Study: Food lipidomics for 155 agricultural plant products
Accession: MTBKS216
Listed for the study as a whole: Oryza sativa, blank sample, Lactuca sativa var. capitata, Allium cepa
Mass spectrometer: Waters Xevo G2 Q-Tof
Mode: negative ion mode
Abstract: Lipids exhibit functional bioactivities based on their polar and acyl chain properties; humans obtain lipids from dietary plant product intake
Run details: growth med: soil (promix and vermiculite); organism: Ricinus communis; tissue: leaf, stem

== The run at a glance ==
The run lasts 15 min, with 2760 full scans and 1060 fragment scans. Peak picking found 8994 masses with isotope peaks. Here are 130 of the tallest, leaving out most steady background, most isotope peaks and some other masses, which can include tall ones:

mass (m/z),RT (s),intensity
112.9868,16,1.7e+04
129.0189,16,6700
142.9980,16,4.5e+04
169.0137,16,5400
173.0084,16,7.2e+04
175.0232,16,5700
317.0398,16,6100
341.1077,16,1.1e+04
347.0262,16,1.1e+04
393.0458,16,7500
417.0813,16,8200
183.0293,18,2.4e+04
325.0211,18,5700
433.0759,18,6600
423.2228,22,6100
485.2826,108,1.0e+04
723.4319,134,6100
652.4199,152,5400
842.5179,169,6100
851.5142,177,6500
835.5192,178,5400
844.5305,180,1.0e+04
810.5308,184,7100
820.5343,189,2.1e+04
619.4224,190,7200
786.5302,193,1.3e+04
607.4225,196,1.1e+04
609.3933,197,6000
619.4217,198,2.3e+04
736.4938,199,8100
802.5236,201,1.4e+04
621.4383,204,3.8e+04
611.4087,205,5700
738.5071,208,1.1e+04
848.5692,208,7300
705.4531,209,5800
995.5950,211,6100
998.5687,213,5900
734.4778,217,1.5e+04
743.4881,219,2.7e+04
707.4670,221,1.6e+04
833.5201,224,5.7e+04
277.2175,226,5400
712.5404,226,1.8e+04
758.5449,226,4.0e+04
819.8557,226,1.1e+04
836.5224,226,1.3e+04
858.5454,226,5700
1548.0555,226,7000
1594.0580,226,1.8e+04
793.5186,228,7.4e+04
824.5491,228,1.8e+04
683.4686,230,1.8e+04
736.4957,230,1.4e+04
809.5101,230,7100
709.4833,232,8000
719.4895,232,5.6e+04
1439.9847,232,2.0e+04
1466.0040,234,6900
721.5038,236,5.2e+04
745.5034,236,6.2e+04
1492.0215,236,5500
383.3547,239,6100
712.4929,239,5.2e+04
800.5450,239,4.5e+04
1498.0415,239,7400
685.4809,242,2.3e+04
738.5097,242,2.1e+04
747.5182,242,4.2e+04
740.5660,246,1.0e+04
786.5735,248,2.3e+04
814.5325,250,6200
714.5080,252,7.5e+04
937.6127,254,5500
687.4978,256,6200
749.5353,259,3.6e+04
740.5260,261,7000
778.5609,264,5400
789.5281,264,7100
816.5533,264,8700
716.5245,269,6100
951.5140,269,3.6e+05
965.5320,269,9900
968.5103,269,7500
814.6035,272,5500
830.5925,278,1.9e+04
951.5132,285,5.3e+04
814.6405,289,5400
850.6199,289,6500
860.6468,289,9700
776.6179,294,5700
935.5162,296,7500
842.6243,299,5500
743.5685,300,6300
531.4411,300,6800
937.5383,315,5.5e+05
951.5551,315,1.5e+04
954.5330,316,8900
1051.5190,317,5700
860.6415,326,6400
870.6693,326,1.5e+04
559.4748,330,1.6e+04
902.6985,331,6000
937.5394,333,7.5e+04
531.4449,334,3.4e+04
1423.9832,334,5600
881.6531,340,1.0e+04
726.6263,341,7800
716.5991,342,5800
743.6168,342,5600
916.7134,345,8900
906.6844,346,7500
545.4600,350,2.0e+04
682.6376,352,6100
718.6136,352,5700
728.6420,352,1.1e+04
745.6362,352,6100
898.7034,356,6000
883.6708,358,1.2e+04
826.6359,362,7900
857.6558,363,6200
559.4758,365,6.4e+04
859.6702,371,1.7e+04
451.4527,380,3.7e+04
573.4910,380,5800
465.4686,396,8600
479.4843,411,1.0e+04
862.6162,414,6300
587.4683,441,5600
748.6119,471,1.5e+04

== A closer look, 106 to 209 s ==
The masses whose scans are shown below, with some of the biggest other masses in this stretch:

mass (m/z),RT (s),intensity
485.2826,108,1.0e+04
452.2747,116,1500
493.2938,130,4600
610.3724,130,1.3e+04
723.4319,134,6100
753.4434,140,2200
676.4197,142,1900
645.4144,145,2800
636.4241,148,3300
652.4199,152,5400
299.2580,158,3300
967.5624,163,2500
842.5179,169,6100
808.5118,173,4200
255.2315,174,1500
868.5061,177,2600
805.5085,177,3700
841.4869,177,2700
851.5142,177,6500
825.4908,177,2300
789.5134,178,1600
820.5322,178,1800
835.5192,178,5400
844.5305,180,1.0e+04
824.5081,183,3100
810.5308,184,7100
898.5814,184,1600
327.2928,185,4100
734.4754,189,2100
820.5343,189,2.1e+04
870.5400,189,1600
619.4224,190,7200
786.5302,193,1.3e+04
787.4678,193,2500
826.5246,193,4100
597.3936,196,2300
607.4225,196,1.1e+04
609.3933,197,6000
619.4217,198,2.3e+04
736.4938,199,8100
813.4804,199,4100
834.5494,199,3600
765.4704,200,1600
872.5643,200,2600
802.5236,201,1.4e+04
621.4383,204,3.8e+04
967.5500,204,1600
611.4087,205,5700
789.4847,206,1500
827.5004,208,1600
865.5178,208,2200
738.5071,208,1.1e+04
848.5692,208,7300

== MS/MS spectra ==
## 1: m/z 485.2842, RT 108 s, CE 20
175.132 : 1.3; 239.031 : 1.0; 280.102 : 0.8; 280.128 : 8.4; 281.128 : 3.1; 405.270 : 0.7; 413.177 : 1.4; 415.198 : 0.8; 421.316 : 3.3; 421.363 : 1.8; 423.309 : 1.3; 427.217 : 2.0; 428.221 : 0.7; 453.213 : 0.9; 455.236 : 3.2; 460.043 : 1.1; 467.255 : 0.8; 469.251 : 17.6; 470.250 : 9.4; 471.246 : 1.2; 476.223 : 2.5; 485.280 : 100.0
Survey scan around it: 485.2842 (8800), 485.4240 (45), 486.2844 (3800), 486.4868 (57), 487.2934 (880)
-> Ion formula probably C29H42O4P-. This scan alone may not settle the call.

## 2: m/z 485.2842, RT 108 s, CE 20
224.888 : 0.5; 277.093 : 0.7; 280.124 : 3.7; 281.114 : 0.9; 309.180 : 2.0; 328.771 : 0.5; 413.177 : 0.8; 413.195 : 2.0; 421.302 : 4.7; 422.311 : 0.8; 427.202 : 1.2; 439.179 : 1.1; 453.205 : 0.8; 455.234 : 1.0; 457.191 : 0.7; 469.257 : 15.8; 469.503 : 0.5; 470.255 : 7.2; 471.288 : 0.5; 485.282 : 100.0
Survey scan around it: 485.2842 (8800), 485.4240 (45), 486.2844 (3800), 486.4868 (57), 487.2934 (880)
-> Ion formula probably C29H42O4P-. This scan alone may not settle the call.

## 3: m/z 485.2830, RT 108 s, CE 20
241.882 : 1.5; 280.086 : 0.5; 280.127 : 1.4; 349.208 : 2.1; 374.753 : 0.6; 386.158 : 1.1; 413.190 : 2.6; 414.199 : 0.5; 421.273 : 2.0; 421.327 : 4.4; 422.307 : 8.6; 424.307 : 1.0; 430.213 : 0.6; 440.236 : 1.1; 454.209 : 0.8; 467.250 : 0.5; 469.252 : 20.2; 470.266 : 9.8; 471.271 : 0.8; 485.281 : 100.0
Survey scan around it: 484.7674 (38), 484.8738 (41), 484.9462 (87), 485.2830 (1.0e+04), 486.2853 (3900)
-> Tentatively CC(C)(C)c1cc2c(c(C(C)(C)C)c1)OP(=O)(O)Oc1c(cc(C(C)(C)C)cc1C(C)(C)C)C2 (C29H43O4P, [M-H]-). This scan alone may not settle the call. Estimated probability 0.58.
Chance of each structure for C29H43O4P [M-H]-: CC(C)(C)c1cc2c(c(C(C)(C)C)c1)OP(=O)(O)Oc1c(cc(C(C)(C)C)cc1C(C)(C)C)C2 0.58 | none of these 0.42
Fragment ions: 413.190 C24H30O4P- (loss of C5H12) | 469.252 C28H38O4P- (loss of CH4) | 485.281 precursor

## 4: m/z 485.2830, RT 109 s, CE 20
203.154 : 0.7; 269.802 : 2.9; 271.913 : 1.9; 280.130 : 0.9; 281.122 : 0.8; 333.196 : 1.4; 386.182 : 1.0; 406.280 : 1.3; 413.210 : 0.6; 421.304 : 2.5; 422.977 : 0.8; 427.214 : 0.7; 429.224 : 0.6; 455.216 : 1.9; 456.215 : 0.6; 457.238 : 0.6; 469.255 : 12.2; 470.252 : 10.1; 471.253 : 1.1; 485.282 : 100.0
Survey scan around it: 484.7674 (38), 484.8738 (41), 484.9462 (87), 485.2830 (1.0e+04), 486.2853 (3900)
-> Ion formula probably C29H42O4P-. This scan alone may not settle the call.

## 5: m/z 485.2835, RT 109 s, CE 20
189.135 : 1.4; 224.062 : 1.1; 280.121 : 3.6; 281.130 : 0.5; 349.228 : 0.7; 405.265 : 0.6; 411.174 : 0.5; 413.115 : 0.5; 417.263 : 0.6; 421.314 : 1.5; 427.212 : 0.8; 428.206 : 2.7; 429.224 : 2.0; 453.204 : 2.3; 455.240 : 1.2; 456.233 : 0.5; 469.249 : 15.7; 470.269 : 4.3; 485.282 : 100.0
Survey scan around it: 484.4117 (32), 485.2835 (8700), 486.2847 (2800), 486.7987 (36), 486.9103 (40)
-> Tentatively CC(C)(C)c1cc2c(c(C(C)(C)C)c1)OP(=O)(O)Oc1c(cc(C(C)(C)C)cc1C(C)(C)C)C2 (C29H43O4P, [M-H]-). This scan alone may not settle the call. Estimated probability 0.58.
Chance of each structure for C29H43O4P [M-H]-: CC(C)(C)c1cc2c(c(C(C)(C)C)c1)OP(=O)(O)Oc1c(cc(C(C)(C)C)cc1C(C)(C)C)C2 0.58 | none of these 0.42
Fragment ions: 469.249 C28H38O4P- (loss of CH4) | 485.282 precursor

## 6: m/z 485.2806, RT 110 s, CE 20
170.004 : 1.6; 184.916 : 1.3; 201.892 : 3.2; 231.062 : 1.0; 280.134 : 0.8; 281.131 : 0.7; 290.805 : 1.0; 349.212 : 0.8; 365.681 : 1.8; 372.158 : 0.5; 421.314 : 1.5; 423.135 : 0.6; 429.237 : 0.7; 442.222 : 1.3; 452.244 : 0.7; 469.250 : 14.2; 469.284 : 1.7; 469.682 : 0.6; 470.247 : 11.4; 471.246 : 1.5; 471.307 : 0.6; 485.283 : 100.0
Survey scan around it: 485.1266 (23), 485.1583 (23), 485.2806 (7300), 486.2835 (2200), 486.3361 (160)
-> Ion formula probably C29H42O4P-. This scan alone may not settle the call.

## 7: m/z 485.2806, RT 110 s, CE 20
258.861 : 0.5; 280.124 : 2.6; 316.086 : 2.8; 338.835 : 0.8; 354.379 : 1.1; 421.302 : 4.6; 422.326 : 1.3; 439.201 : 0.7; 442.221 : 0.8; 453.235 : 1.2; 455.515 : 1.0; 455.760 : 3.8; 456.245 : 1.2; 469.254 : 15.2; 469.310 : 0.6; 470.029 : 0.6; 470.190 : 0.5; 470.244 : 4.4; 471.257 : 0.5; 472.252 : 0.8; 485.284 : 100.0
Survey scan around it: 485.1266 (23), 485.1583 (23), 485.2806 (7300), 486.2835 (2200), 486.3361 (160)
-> Tentatively CC(C)(C)c1cc2c(c(C(C)(C)C)c1)OP(=O)(O)Oc1c(cc(C(C)(C)C)cc1C(C)(C)C)C2 (C29H43O4P, [M-H]-). This scan alone may not settle the call. Estimated probability 0.58.
Chance of each structure for C29H43O4P [M-H]-: CC(C)(C)c1cc2c(c(C(C)(C)C)c1)OP(=O)(O)Oc1c(cc(C(C)(C)C)cc1C(C)(C)C)C2 0.58 | none of these 0.42
Fragment ions: 280.124 C15H21O3P-• | 316.086 C17H17O4P-• | 469.254 C28H38O4P- (loss of CH4) | 485.284 precursor

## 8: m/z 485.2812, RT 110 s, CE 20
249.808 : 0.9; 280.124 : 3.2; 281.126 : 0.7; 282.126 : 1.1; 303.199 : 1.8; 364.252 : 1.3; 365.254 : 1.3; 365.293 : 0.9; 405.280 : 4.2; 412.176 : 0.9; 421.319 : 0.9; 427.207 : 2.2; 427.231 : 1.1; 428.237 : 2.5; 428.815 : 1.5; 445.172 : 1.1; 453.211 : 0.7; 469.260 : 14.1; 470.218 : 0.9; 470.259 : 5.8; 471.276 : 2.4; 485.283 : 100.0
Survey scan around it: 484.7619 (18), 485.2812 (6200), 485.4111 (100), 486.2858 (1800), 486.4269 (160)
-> Ion formula probably C29H42O4P-. This scan alone may not settle the call.

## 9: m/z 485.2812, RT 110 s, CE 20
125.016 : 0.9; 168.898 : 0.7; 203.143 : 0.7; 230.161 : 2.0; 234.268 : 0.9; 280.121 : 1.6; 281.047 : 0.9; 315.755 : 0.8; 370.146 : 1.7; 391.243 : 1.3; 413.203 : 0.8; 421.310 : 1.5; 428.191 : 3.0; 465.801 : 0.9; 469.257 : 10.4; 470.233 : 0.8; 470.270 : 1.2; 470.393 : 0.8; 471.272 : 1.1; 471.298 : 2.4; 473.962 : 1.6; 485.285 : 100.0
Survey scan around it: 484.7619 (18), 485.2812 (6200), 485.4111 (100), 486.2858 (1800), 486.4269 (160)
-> Ion formula probably C29H42O4P-. This scan alone may not settle the call.

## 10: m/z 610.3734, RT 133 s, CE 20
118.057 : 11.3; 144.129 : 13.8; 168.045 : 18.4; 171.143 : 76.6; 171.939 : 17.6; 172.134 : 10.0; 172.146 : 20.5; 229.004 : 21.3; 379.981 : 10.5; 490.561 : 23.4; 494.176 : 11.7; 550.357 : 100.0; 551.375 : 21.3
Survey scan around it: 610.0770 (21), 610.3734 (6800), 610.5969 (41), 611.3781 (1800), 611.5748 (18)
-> Ion formula probably C29H57NO10P-.

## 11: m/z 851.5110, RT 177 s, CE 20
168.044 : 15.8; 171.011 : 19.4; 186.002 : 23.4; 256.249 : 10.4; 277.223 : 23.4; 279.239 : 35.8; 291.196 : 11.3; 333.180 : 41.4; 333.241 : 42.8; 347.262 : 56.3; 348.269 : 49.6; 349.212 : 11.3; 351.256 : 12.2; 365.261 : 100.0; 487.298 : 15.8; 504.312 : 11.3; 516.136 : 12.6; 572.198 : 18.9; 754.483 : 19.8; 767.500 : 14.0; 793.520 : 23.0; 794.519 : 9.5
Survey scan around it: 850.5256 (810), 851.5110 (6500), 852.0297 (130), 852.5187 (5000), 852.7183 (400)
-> Ion formula probably C46H76O12P-. Estimated probability 0.52.
Fragment ions: 291.196 C18H27O3- | 333.241 C21H33O3- | 348.269 C22H36O3-• | 351.256 C21H35O4- | 487.298 C29H44O4P- | 504.312 C29H44O7-• | 516.136 C22H29O12P-•

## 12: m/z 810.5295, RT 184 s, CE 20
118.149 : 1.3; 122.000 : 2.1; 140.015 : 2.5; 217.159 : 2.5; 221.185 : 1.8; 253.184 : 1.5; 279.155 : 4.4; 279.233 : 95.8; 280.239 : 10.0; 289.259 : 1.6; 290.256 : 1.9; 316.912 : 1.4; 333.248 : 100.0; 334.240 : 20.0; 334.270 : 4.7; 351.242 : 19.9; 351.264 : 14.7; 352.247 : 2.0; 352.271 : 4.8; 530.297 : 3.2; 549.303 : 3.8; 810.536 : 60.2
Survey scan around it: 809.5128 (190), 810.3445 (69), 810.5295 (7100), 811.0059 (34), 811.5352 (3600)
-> Ion formula probably C44H77NO10P-. Estimated probability 0.64.
Fragment ions: 279.233 C18H31O2- | 333.248 C24H31N-• | 334.240 C20H32NO3- | 351.242 C20H33NO4-• | 352.271 C17H38NO6- | 810.536 precursor

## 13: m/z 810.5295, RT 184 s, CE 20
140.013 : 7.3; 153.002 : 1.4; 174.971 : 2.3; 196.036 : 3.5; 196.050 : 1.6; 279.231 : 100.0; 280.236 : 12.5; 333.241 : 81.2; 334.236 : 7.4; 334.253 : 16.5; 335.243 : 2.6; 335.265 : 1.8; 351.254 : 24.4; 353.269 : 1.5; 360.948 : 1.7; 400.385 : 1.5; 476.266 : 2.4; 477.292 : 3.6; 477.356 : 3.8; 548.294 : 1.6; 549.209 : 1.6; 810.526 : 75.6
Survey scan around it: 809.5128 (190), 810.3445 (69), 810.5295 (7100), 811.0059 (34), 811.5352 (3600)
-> Ion formula probably C44H77NO10P-. Estimated probability 0.64.
Fragment ions: 279.231 C18H31O2- | 333.241 C21H33O3- | 351.254 C21H35O4- | 810.526 precursor

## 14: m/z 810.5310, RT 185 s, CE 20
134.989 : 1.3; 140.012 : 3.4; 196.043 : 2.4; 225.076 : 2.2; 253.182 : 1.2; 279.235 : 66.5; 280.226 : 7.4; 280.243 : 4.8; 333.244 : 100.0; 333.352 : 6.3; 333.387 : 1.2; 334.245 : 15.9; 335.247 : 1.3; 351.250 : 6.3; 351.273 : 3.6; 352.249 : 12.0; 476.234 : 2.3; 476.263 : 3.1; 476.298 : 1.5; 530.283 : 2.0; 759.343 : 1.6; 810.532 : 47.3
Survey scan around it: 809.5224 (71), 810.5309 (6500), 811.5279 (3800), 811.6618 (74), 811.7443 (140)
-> Ion formula probably C44H77NO10P-. Estimated probability 0.64.
Fragment ions: 280.226 C17H30NO2- | 333.244 C21H33O3- | 333.352 C24H45- | 352.249 C20H34NO4- | 810.532 precursor

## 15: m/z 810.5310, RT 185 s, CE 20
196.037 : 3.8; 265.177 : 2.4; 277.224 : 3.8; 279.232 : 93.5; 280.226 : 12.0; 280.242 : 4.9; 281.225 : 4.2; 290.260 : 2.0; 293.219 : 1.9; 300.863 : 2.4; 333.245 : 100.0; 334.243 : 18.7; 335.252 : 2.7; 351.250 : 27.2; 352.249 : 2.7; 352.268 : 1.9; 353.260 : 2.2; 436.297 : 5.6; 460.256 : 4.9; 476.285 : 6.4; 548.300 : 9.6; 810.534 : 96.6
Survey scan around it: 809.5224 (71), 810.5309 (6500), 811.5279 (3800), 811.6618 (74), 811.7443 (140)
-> Ion formula probably C44H77NO10P-. Estimated probability 0.64.
Fragment ions: 279.232 C18H31O2- | 281.225 C14H34O3P- | 333.245 C21H33O3- | 436.297 C25H43NO3P- | 548.300 C26H47NO9P- | 810.534 precursor

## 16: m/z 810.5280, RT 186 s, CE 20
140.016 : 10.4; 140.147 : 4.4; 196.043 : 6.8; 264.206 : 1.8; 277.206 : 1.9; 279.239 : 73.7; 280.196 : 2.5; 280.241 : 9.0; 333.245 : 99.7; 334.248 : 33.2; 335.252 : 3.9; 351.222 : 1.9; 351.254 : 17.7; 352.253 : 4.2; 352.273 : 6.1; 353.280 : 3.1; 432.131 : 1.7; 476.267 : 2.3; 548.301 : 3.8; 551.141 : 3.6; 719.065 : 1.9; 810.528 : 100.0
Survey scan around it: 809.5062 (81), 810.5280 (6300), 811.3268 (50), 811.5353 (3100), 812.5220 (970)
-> Ion formula probably C44H77NO10P-. Estimated probability 0.64.
Fragment ions: 333.245 C21H33O3- | 351.254 C21H35O4- | 352.273 C17H38NO6- | 810.528 precursor

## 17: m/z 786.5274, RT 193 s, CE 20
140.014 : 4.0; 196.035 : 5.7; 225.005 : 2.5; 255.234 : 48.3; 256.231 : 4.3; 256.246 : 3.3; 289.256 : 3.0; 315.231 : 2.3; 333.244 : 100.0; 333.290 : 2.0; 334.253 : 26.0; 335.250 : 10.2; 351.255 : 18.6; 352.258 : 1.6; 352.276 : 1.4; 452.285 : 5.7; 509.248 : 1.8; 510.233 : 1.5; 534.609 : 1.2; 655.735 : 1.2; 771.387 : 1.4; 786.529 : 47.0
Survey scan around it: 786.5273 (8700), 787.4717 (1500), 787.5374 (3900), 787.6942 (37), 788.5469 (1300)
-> Formula: undetermined. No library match. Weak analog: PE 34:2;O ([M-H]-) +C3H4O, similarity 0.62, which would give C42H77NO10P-.

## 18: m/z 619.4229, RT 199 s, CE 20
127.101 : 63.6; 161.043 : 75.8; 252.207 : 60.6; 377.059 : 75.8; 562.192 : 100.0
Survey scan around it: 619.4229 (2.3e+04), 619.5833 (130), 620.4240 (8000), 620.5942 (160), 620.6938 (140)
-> Ion formula probably C36H59O8-. This scan alone may not settle the call. Much of the strong signal is not assigned to this ion.

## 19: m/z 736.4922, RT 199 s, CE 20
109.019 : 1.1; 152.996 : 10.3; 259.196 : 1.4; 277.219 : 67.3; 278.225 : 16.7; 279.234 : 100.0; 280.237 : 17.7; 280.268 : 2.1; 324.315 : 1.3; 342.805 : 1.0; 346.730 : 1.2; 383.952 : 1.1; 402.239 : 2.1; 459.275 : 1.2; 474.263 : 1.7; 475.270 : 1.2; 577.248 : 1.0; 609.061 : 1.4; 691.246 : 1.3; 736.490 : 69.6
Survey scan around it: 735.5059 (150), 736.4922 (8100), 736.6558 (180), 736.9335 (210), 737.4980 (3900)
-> Likely formula C41H72NO8P ([M-H]-, ion C41H71NO8P-). Estimated probability 0.96. Class: Glycerophospholipids.
Fragment ions: 152.996 C3H6O5P- | 277.219 C18H29O2- | 279.234 C18H31O2- | 736.490 precursor

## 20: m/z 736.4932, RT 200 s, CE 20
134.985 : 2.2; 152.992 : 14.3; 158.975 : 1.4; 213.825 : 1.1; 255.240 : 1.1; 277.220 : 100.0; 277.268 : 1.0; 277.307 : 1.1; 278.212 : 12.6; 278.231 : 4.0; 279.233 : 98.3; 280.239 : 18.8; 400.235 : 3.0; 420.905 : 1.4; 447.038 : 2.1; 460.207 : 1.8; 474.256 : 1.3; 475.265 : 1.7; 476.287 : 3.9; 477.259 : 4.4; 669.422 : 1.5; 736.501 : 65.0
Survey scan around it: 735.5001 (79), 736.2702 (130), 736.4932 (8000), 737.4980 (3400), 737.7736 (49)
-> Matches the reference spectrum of PE 18:2_18:3: C41H72NO8P, ion [M-H]-.
Fragment ions: 278.212 C17H28NO2- | 279.233 C18H31O2-

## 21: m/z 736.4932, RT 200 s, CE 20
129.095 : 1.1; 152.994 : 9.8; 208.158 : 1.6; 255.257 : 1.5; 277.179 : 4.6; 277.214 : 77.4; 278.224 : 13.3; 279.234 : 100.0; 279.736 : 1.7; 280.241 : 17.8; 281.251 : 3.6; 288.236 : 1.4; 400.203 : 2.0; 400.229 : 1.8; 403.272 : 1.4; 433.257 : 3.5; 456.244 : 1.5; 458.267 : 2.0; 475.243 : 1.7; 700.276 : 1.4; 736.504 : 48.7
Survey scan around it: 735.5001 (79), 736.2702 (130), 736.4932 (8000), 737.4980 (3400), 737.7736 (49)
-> Likely formula C41H72NO8P ([M-H]-, ion C41H71NO8P-). Estimated probability 0.96. Class: Glycerophospholipids.
Fragment ions: 277.179 C17H25O3- | 279.234 C18H31O2-

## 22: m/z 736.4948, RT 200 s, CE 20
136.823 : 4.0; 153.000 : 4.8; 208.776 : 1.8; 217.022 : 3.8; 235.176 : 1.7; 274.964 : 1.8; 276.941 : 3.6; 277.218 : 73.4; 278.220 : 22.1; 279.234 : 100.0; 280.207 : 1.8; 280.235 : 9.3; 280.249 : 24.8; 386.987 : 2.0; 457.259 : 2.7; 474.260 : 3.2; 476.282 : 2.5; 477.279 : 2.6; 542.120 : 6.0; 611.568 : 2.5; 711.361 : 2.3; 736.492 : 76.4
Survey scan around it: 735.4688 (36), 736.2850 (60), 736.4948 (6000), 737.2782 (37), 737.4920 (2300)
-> Likely formula C41H72NO8P ([M-H]-, ion C41H71NO8P-). Estimated probability 0.95. Class: Glycerophospholipids.
Fragment ions: 277.218 C18H29O2- | 279.234 C18H31O2- | 736.492 precursor

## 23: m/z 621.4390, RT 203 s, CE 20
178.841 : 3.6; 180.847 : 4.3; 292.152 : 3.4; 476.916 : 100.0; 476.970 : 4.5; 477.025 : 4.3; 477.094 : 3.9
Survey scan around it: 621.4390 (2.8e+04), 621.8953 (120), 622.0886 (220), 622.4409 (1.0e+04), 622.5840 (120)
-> Ion formula probably C36H61O8-. Much of the strong signal is not assigned to this ion.

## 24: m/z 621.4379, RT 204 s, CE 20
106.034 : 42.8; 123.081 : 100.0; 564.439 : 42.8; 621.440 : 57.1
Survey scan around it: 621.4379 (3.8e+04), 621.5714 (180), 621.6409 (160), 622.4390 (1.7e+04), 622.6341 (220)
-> Ion formula probably C36H61O8-. Estimated probability 0.78.
Chance of each structure for C35H60O6 [M+HCOO]-: Daucosterol, CCC(CCC(C)C1CCC2C3CC=C4CC(OC5OC(CO)C(O)C(O)C5O)CCC4(C)C3CCC12C)C(C)C 0.27 | none of these 0.73
Fragment ions: 123.081 C8H11O- | 564.439 C34H60O6-• | 621.440 precursor

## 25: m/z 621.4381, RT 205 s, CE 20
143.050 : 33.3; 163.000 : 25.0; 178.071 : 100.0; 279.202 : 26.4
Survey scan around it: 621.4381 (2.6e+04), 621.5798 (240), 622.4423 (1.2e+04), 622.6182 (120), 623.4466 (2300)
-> Ion formula probably C36H61O8-. This scan alone may not settle the call.

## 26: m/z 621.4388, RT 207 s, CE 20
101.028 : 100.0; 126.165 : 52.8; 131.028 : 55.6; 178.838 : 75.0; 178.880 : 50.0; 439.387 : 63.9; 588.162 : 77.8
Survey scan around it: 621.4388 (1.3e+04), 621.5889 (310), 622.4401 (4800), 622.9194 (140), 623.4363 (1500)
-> The ion is C36H61O8-. This scan alone may not settle the call. Much of the strong signal is not assigned to this ion.

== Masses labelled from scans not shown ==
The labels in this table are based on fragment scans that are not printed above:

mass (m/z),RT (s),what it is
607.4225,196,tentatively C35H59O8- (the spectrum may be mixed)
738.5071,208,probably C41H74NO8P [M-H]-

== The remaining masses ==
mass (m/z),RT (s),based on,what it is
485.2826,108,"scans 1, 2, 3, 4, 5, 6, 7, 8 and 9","tentatively CC(C)(C)c1cc2c(c(C(C)(C)C)c1)OP(=O)(O)Oc1c(cc(C(C)(C)C)cc1C(C)(C)C)C2, C29H43O4P [M-H]-, usually a lab contaminant"
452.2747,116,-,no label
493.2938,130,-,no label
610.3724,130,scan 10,tentatively C29H57NO10P-
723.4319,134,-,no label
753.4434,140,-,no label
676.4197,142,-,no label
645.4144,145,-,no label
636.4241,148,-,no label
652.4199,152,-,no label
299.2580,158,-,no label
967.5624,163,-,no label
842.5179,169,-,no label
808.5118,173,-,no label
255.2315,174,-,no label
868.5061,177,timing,probably [M+NO3]- of the molecule that gives 851.5142 (tentatively C45H75O10P)
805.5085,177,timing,probably [M-H]- of the molecule that gives 851.5142 (tentatively C45H75O10P)
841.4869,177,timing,probably [M+Cl]- of the molecule that gives 851.5142 (tentatively C45H75O10P)
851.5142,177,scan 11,"tentatively C46H76O12P-, which with 805.5085, 841.4869 and 868.5061 fits [M+HCOO]- of C45H75O10P"
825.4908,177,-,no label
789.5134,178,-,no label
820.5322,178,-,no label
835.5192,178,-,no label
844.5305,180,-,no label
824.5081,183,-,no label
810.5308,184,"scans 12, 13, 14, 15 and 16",tentatively C44H77NO10P-
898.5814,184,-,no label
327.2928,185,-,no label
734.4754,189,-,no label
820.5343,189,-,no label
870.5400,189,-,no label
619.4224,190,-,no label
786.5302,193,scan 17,no label
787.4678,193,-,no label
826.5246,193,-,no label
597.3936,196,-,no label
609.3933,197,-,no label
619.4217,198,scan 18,tentatively C36H59O8- (the spectrum may be mixed)
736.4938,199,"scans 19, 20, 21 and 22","putatively PE 18:2_18:3, C41H72NO8P [M-H]-"
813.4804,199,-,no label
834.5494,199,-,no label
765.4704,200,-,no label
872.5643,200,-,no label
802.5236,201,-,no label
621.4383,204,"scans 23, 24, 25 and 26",tentatively C36H61O8- (the spectrum may be mixed)
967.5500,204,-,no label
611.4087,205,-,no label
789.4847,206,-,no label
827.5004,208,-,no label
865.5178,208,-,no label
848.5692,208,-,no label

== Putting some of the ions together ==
- At 177 s, 4 masses probably come from one molecule, C45H75O10P: 851.5142 [M+HCOO]-, 805.5085 [M-H]-, 841.4869 [M+Cl]- and 868.5061 [M+NO3]-.